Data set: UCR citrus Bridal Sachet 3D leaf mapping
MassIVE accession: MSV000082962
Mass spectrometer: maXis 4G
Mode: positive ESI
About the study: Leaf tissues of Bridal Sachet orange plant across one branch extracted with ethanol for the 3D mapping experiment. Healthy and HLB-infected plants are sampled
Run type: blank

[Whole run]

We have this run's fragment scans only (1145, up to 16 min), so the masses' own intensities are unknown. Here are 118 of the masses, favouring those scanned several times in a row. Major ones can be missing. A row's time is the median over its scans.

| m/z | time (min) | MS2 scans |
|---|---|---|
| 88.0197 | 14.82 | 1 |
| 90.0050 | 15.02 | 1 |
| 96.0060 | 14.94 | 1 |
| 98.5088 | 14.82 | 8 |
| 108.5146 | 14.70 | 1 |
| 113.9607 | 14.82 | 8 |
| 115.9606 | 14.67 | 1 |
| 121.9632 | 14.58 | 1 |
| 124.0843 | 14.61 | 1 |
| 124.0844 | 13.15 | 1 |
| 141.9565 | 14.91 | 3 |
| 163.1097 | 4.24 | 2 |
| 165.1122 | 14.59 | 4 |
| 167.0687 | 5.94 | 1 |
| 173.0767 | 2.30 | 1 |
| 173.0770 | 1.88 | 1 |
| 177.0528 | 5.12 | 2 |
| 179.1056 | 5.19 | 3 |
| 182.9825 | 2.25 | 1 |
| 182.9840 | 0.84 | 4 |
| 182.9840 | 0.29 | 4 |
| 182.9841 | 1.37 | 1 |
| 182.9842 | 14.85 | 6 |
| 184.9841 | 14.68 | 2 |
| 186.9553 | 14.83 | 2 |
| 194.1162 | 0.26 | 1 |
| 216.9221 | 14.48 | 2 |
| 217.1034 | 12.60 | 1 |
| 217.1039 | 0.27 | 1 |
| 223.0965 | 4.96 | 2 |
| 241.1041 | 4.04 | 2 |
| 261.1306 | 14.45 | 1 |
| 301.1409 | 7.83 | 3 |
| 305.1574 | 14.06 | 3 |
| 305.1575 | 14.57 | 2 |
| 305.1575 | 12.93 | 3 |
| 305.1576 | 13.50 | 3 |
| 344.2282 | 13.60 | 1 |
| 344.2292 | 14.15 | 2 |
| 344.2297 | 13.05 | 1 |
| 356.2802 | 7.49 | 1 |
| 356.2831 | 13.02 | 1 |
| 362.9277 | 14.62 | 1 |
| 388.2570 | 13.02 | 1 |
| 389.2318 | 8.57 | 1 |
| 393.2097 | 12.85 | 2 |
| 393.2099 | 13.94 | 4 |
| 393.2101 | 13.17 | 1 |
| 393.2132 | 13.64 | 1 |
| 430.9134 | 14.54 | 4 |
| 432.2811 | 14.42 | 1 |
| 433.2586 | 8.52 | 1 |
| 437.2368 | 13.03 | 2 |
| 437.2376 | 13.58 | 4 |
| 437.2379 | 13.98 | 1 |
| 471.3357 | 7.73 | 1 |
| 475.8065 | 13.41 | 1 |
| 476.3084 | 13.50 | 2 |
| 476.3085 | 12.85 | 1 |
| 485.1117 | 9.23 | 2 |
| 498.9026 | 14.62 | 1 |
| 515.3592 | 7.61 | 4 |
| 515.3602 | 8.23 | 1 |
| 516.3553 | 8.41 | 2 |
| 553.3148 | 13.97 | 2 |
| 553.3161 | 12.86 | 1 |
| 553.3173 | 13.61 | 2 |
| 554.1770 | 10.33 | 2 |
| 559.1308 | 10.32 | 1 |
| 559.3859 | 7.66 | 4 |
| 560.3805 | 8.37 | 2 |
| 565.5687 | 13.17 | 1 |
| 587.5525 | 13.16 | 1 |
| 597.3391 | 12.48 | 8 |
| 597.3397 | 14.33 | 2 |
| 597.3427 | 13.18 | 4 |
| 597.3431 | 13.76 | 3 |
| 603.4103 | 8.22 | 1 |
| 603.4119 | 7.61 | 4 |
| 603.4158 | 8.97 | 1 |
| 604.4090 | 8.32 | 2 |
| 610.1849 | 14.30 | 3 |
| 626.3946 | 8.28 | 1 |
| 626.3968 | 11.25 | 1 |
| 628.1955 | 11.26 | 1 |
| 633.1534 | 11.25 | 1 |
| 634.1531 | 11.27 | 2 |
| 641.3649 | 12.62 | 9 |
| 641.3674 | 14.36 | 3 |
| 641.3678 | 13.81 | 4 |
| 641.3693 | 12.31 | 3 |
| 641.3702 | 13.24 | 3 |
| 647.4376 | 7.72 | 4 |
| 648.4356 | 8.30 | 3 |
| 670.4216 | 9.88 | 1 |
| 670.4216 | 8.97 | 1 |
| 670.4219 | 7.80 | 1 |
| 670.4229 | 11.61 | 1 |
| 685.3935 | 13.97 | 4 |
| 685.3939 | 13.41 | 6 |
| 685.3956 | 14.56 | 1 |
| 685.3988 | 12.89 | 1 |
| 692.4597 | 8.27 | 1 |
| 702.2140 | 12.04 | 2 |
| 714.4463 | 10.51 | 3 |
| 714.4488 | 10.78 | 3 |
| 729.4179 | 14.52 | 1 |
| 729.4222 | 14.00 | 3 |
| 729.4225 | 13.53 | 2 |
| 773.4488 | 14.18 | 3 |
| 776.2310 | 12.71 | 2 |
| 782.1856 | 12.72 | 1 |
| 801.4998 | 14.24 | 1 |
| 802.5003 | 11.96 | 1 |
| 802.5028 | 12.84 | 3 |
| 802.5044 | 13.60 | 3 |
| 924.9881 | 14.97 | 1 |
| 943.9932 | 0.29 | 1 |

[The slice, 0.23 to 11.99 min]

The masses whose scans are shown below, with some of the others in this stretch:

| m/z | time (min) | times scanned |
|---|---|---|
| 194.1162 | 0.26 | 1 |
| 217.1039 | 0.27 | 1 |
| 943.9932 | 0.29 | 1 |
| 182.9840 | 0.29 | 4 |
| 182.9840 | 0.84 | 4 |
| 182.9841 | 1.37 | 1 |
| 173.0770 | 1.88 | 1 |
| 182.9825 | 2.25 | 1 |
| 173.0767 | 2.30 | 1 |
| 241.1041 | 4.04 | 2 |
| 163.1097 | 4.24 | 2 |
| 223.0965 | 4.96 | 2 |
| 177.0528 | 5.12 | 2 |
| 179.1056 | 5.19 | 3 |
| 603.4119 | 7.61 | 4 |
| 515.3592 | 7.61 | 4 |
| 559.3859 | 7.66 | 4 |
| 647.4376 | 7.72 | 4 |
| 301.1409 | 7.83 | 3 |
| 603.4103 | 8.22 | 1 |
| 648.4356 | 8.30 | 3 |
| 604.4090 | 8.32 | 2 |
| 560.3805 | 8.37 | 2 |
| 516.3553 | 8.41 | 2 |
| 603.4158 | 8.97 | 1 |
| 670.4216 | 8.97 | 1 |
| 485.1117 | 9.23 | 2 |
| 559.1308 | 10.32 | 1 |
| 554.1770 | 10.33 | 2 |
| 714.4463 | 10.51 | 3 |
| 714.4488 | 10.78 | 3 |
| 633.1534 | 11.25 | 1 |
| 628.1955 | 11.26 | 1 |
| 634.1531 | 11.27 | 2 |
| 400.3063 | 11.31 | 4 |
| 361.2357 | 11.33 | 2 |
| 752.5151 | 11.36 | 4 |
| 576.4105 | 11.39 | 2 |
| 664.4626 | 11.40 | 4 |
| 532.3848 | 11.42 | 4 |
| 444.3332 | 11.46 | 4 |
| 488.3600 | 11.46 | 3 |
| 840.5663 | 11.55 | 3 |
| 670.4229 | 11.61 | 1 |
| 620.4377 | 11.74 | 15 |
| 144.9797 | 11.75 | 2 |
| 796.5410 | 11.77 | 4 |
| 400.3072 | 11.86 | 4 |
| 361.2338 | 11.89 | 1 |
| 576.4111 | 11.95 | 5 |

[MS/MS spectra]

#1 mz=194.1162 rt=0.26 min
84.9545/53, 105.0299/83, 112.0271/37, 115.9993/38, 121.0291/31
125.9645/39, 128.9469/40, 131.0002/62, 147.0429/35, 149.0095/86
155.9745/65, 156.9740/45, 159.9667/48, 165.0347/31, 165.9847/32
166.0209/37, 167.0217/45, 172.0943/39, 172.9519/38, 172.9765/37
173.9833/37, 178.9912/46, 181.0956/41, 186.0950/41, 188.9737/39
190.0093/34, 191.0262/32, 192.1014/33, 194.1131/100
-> Tentative composition C9H17NNaO2+. This ion alone may not settle the call. Some main peaks are unassigned, so the spectrum may be mixed.

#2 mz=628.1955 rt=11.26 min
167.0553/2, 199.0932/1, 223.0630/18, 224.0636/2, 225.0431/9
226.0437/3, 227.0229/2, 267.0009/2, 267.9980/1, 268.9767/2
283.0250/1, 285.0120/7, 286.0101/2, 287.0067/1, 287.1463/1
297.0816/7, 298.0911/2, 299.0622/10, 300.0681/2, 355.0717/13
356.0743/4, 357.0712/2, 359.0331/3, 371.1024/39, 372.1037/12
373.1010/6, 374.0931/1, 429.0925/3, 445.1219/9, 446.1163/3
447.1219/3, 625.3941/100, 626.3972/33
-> Likely siloxane background ion. A better scan would help confirm this. Confidence 0.93.

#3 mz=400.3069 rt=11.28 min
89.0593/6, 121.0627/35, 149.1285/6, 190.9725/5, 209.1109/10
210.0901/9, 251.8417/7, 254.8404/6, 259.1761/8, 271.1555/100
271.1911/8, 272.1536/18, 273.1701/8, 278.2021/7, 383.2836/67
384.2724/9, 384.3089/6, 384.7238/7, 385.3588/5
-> Composition C22H42NO5+; not identified further. A better scan would help confirm this.

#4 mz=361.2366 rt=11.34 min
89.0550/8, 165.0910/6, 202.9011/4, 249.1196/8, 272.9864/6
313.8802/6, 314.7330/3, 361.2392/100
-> Tentative composition C22H33O4+. A better scan would help confirm this.

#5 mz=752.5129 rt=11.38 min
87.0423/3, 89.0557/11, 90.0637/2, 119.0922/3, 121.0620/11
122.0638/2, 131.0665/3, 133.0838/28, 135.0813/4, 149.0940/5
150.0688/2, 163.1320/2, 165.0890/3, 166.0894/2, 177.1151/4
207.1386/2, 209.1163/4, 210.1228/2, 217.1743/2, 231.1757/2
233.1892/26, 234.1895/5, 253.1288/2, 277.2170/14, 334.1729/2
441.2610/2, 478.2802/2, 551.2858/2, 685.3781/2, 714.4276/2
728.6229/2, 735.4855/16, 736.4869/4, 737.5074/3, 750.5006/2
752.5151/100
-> Ion C38H74NO13+, likely [M+NH4]+ of C38H70O13; structure open. Confidence 0.84.
Annotated peaks: 87.0423 = C4H7O2+; 135.0813 = C9H11O+; 149.0940 = C10H13O+; 163.1320 = C8H19O3+; 207.1386 = C13H19O2+; 209.1163 = C12H17O3+; 231.1757 = C16H23O+; 253.1288 = C10H21O7+; 735.4855 = C38H71O13+ loss of NH3; 752.5151 = C38H74NO13+ (precursor)
Structure candidates for C38H70O13 [M+NH4]+, most likely first: CC(C)(C)CC(C)(C)c1ccc(OCCOCCOCCOCCOCCOCCOCCOCCOCCOCCOCCOCCO)cc1 (51%); CCCCCCCCc1ccc(OCCOCCOCCOCCOCCOCCOCCOCCOCCOCCOCCOCCO)cc1 (15%); other (34%)

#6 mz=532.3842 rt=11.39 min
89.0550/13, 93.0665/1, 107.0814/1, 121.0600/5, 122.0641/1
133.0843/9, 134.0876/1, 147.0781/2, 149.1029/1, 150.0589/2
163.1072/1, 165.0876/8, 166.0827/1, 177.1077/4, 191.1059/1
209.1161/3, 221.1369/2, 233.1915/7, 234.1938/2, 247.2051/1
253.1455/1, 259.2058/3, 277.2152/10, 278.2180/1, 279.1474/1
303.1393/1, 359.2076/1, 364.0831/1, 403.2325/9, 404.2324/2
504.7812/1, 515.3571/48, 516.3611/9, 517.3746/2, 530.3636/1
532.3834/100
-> Likely CC(C)(C)CC(C)(C)c1ccc(OCCOCCOCCOCCOCCOCCOCCO)cc1 (C28H50O8, [M+NH4]+). Confidence 0.75. Likely class: Benzene and substituted derivatives.
Annotated peaks: 209.1161 = C12H17O3+; 259.2058 = C18H27O+; 403.2325 = C20H35O8+; 515.3571 = C28H51O8+ loss of NH3; 532.3834 = C28H54NO8+ (precursor)
Structure candidates for C28H50O8 [M+NH4]+, most likely first: CC(C)(C)CC(C)(C)c1ccc(OCCOCCOCCOCCOCCOCCOCCO)cc1 (75%); CCCCCC(C)(C)c1ccc(OCCOCCOCCOCCOCCOCCOCCO)cc1 (4%); other (21%)

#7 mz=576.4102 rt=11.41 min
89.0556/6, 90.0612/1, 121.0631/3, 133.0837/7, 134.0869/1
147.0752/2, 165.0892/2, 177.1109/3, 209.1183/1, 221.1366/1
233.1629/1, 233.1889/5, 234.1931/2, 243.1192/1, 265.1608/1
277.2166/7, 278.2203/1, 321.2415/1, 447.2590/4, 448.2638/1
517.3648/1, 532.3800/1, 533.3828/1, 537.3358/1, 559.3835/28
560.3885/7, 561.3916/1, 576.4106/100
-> Likely Anapoe-X-114, CC(C)(C)CC(C)(C)c1ccc(OCCOCCOCCOCCOCCOCCOCCOCCO)cc1 (C30H54O9, [M+NH4]+). Confidence 0.75. Likely class: Benzene and substituted derivatives.
Annotated peaks: 447.2590 = C22H39O9+; 532.3800 = C28H54NO8+ loss of C2H4O; 559.3835 = C30H55O9+ loss of NH3; 576.4106 = C30H58NO9+ (precursor)
Structure candidates for C30H54O9 [M+NH4]+, most likely first: Anapoe-X-114, CC(C)(C)CC(C)(C)c1ccc(OCCOCCOCCOCCOCCOCCOCCOCCO)cc1 (75%); CCCCCCCCc1ccc(OCCOCCOCCOCCOCCOCCOCCOCCO)cc1 (4%); other (21%)

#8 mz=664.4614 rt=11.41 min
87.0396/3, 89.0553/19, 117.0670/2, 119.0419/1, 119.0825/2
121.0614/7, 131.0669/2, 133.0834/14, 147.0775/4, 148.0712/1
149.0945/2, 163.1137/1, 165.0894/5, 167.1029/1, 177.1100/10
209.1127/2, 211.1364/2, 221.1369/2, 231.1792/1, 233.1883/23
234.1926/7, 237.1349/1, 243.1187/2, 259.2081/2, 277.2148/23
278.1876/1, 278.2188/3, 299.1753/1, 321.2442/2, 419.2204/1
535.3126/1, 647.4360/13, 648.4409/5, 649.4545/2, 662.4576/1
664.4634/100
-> [M+NH4]+ of C34H62O11; a weak lead is Oxtoxynol-10, CC(C)(C)CC(C)(C)c1ccc(OCCOCCOCCOCCOCCOCCOCCOCCOCCOCCO)cc1 or something close to it. Confidence 0.51.
Annotated peaks: 149.0945 = C10H13O+; 221.1369 = C10H21O5+; 278.1876 = C20H24N+; 535.3126 = C26H47O11+; 647.4360 = C34H63O11+ loss of NH3
Structure candidates for C34H62O11 [M+NH4]+, most likely first: Oxtoxynol-10, CC(C)(C)CC(C)(C)c1ccc(OCCOCCOCCOCCOCCOCCOCCOCCOCCOCCO)cc1 (35%); CCCCCCCCc1ccc(OCCOCCOCCOCCOCCOCCOCCOCCOCCOCCO)cc1 (10%); other (55%)

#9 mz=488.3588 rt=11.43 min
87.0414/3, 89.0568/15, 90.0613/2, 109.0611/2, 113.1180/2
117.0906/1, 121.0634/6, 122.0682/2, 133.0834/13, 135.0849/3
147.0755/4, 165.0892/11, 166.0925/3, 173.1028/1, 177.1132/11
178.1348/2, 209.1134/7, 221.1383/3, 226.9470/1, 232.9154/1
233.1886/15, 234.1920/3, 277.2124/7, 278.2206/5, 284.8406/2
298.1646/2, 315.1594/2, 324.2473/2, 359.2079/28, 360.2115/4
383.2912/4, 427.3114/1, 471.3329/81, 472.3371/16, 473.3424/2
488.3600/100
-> Likely CC(C)(C)CC(C)(C)c1ccc(OCCOCCOCCOCCOCCOCCO)cc1 (C26H46O7, [M+NH4]+). Confidence 0.75.
Annotated peaks: 359.2079 = C18H31O7+; 471.3329 = C26H47O7+ loss of NH3; 488.3600 = C26H50NO7+ (precursor)
Structure candidates for C26H46O7 [M+NH4]+, most likely first: CC(C)(C)CC(C)(C)c1ccc(OCCOCCOCCOCCOCCOCCO)cc1 (75%); other (25%)

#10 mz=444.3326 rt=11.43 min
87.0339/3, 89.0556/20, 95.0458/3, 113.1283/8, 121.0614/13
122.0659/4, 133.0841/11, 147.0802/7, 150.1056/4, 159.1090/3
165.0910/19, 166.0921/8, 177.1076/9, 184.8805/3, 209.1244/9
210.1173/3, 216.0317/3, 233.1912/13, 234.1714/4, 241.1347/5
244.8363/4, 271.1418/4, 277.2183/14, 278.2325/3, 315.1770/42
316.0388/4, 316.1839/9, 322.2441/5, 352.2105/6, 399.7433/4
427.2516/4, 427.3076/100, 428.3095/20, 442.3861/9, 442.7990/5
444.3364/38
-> Likely CC(C)(C)CC(C)(C)c1ccc(OCCOCCOCCOCCOCCO)cc1 (C24H42O6, [M+NH4]+). Confidence 0.72.
Annotated peaks: 147.0802 = C10H11O+; 315.1770 = C16H27O6+; 427.3076 = C24H43O6+ loss of NH3
Structure candidates for C24H42O6 [M+NH4]+, most likely first: CC(C)(C)CC(C)(C)c1ccc(OCCOCCOCCOCCOCCO)cc1 (72%); CCCCCC(C)(C)c1ccc(OCCOCCOCCOCCOCCO)cc1 (5%); other (23%)

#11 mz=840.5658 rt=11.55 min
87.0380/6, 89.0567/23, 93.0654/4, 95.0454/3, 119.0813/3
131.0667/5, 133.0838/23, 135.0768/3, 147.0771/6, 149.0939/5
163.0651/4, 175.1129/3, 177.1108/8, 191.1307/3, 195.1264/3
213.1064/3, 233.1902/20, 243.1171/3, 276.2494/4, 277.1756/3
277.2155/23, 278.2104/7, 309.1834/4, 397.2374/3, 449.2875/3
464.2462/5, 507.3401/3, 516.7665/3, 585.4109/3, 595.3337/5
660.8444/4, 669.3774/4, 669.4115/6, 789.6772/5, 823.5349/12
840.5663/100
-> Composition C42H82NO15+; not identified further. A better scan would help confirm this.

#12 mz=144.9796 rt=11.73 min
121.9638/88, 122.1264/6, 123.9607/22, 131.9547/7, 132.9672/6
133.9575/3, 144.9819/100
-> Likely inorganic or metal-containing ion. A better scan would help confirm this. Confidence 0.72.

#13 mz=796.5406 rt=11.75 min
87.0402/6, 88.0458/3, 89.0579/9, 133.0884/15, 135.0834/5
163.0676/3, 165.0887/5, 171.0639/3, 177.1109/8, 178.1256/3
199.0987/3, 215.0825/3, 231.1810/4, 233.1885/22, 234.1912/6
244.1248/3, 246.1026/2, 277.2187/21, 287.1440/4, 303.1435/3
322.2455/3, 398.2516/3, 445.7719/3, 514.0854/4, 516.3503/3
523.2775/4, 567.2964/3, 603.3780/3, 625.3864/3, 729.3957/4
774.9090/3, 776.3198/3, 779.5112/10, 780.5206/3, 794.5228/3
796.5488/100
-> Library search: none. No formula scored well. Losses from the precursor: NH3 to 779.5112. Small ions: 89.0579 C4H9O2+. Commonly read as 89.0579 (polyethylene glycol unit), though other structures fit.

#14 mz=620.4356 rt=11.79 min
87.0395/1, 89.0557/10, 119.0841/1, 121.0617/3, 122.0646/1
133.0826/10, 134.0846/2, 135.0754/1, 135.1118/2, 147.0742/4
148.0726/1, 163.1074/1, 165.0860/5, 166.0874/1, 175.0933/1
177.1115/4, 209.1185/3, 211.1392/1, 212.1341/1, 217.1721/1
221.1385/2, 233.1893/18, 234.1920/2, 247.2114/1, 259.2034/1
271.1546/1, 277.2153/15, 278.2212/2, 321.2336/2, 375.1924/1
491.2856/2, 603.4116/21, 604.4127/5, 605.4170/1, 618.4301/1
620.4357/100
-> Tentatively Igepal CA, CC(C)(C)CC(C)(C)c1ccc(OCCOCCOCCOCCOCCOCCOCCOCCOCCO)cc1 (C32H58O10, [M+NH4]+). Confidence 0.57. Likely class: Benzene and substituted derivatives.
Annotated peaks: 119.0841 = C9H11+; 221.1385 = C10H21O5+; 259.2034 = C18H27O+; 271.1546 = C14H23O5+; 491.2856 = C24H43O10+; 603.4116 = C32H59O10+ loss of NH3
Structure candidates for C32H58O10 [M+NH4]+, most likely first: Igepal CA, CC(C)(C)CC(C)(C)c1ccc(OCCOCCOCCOCCOCCOCCOCCOCCOCCO)cc1 (57%); CCCCCCCCc1ccc(OCCOCCOCCOCCOCCOCCOCCOCCOCCO)cc1 (13%); other (30%)

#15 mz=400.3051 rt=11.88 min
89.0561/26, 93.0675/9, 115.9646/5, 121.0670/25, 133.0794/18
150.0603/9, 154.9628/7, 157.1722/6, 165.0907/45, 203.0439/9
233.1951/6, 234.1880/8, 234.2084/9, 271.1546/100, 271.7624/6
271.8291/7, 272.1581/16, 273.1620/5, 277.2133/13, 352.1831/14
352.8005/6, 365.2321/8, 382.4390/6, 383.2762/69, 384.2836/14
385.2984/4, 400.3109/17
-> [M+NH4]+ of C22H38O5; a weak lead is Triton X-45(n=4), CC(C)(C)CC(C)(C)c1ccc(OCCOCCOCCOCCO)cc1 or something close to it. Confidence 0.51.
Annotated peaks: 271.1546 = C14H23O5+; 383.2762 = C22H39O5+ loss of NH3
Structure candidates for C22H38O5 [M+NH4]+, most likely first: Triton X-45(n=4), CC(C)(C)CC(C)(C)c1ccc(OCCOCCOCCOCCO)cc1 (19%); other (81%)

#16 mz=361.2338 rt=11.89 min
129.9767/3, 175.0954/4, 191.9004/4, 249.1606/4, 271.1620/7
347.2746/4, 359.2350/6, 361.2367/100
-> Composition C20H34NaO4+; not identified further. This ion alone may not settle the call.

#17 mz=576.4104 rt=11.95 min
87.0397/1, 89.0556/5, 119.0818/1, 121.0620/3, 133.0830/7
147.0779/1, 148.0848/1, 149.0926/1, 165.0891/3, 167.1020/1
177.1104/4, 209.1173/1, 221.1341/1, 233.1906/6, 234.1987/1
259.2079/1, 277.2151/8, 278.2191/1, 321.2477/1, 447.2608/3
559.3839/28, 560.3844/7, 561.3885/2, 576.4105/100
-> Likely Anapoe-X-114, CC(C)(C)CC(C)(C)c1ccc(OCCOCCOCCOCCOCCOCCOCCOCCO)cc1 (C30H54O9, [M+NH4]+). Confidence 0.75. Likely class: Benzene and substituted derivatives.
Annotated peaks: 447.2608 = C22H39O9+; 559.3839 = C30H55O9+ loss of NH3; 576.4105 = C30H58NO9+ (precursor)
Structure candidates for C30H54O9 [M+NH4]+, most likely first: Anapoe-X-114, CC(C)(C)CC(C)(C)c1ccc(OCCOCCOCCOCCOCCOCCOCCOCCO)cc1 (75%); CCCCCCCCc1ccc(OCCOCCOCCOCCOCCOCCOCCOCCO)cc1 (4%); other (21%)

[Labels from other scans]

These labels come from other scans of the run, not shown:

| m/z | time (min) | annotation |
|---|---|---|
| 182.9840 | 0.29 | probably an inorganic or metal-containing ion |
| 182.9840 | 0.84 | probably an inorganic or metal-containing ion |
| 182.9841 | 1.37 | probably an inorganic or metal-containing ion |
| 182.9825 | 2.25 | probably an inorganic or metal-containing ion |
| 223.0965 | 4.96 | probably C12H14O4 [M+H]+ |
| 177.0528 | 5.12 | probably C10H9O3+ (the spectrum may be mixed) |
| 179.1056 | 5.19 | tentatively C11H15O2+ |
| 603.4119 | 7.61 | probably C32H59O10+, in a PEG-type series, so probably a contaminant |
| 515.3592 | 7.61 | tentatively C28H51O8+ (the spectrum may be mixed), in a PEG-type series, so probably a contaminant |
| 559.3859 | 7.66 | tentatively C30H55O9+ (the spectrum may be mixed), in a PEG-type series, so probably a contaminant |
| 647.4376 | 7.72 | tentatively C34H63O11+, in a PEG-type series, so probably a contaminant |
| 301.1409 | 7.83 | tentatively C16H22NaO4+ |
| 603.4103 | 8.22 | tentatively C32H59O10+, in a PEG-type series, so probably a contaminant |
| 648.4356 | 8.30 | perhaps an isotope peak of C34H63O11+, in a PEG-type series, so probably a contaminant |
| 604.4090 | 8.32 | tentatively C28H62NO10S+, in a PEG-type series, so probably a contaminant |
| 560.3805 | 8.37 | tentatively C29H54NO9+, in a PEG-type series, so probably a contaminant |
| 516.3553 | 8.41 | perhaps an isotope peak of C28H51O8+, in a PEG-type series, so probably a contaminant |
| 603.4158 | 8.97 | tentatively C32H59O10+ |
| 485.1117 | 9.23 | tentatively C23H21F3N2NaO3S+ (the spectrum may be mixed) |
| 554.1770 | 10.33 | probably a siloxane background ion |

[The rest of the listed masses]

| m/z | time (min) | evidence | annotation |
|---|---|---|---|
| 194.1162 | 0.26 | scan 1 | tentatively C9H17NNaO2+ (the spectrum may be mixed) |
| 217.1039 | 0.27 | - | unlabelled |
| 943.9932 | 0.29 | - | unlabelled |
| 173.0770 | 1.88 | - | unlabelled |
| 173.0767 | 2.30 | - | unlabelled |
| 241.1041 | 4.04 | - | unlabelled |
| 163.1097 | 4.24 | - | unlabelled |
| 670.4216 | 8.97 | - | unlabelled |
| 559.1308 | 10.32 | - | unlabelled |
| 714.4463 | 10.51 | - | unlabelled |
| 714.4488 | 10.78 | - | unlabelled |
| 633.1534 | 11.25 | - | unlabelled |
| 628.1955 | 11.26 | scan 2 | probably a siloxane background ion |
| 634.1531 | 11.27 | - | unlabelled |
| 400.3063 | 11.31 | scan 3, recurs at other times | probably C22H42NO5+ (perhaps background, or a peak's tail) |
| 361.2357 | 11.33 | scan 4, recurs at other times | tentatively C22H33O4+ (perhaps background, or a peak's tail) |
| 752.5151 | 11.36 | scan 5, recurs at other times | probably C38H70O13 [M+NH4]+ (perhaps background, or a peak's tail) |
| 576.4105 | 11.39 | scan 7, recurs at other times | likely Anapoe-X-114, C30H54O9 [M+NH4]+, usually a lab contaminant (perhaps background, or a peak's tail) |
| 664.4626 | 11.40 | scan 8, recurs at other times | tentatively Oxtoxynol-10 or an isomer, C34H62O11 [M+NH4]+, usually a lab contaminant (perhaps background, or a peak's tail) |
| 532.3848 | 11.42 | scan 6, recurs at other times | likely CC(C)(C)CC(C)(C)c1ccc(OCCOCCOCCOCCOCCOCCOCCO)cc1, C28H50O8 [M+NH4]+, usually a lab contaminant (perhaps background, or a peak's tail) |
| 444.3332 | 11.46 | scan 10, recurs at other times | likely CC(C)(C)CC(C)(C)c1ccc(OCCOCCOCCOCCOCCO)cc1, C24H42O6 [M+NH4]+, usually a lab contaminant (perhaps background, or a peak's tail) |
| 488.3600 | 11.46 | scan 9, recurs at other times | likely CC(C)(C)CC(C)(C)c1ccc(OCCOCCOCCOCCOCCOCCO)cc1, C26H46O7 [M+NH4]+, usually a lab contaminant (perhaps background, or a peak's tail) |
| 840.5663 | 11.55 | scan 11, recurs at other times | probably C42H82NO15+ (perhaps background, or a peak's tail) |
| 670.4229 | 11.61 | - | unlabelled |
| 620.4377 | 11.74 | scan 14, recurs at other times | tentatively Igepal CA, C32H58O10 [M+NH4]+, usually a lab contaminant (perhaps background, or a peak's tail) |
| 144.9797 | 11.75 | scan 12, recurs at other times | probably an inorganic or metal-containing ion (perhaps background, or a peak's tail) |
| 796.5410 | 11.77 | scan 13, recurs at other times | unlabelled (perhaps background, or a peak's tail) |
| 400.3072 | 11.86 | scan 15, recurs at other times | tentatively Triton X-45(n=4) or an isomer, C22H38O5 [M+NH4]+, usually a lab contaminant (perhaps background, or a peak's tail) |
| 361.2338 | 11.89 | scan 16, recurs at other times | probably C20H34NaO4+ (perhaps background, or a peak's tail) |
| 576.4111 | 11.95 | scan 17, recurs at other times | likely Anapoe-X-114, C30H54O9 [M+NH4]+, usually a lab contaminant (perhaps background, or a peak's tail) |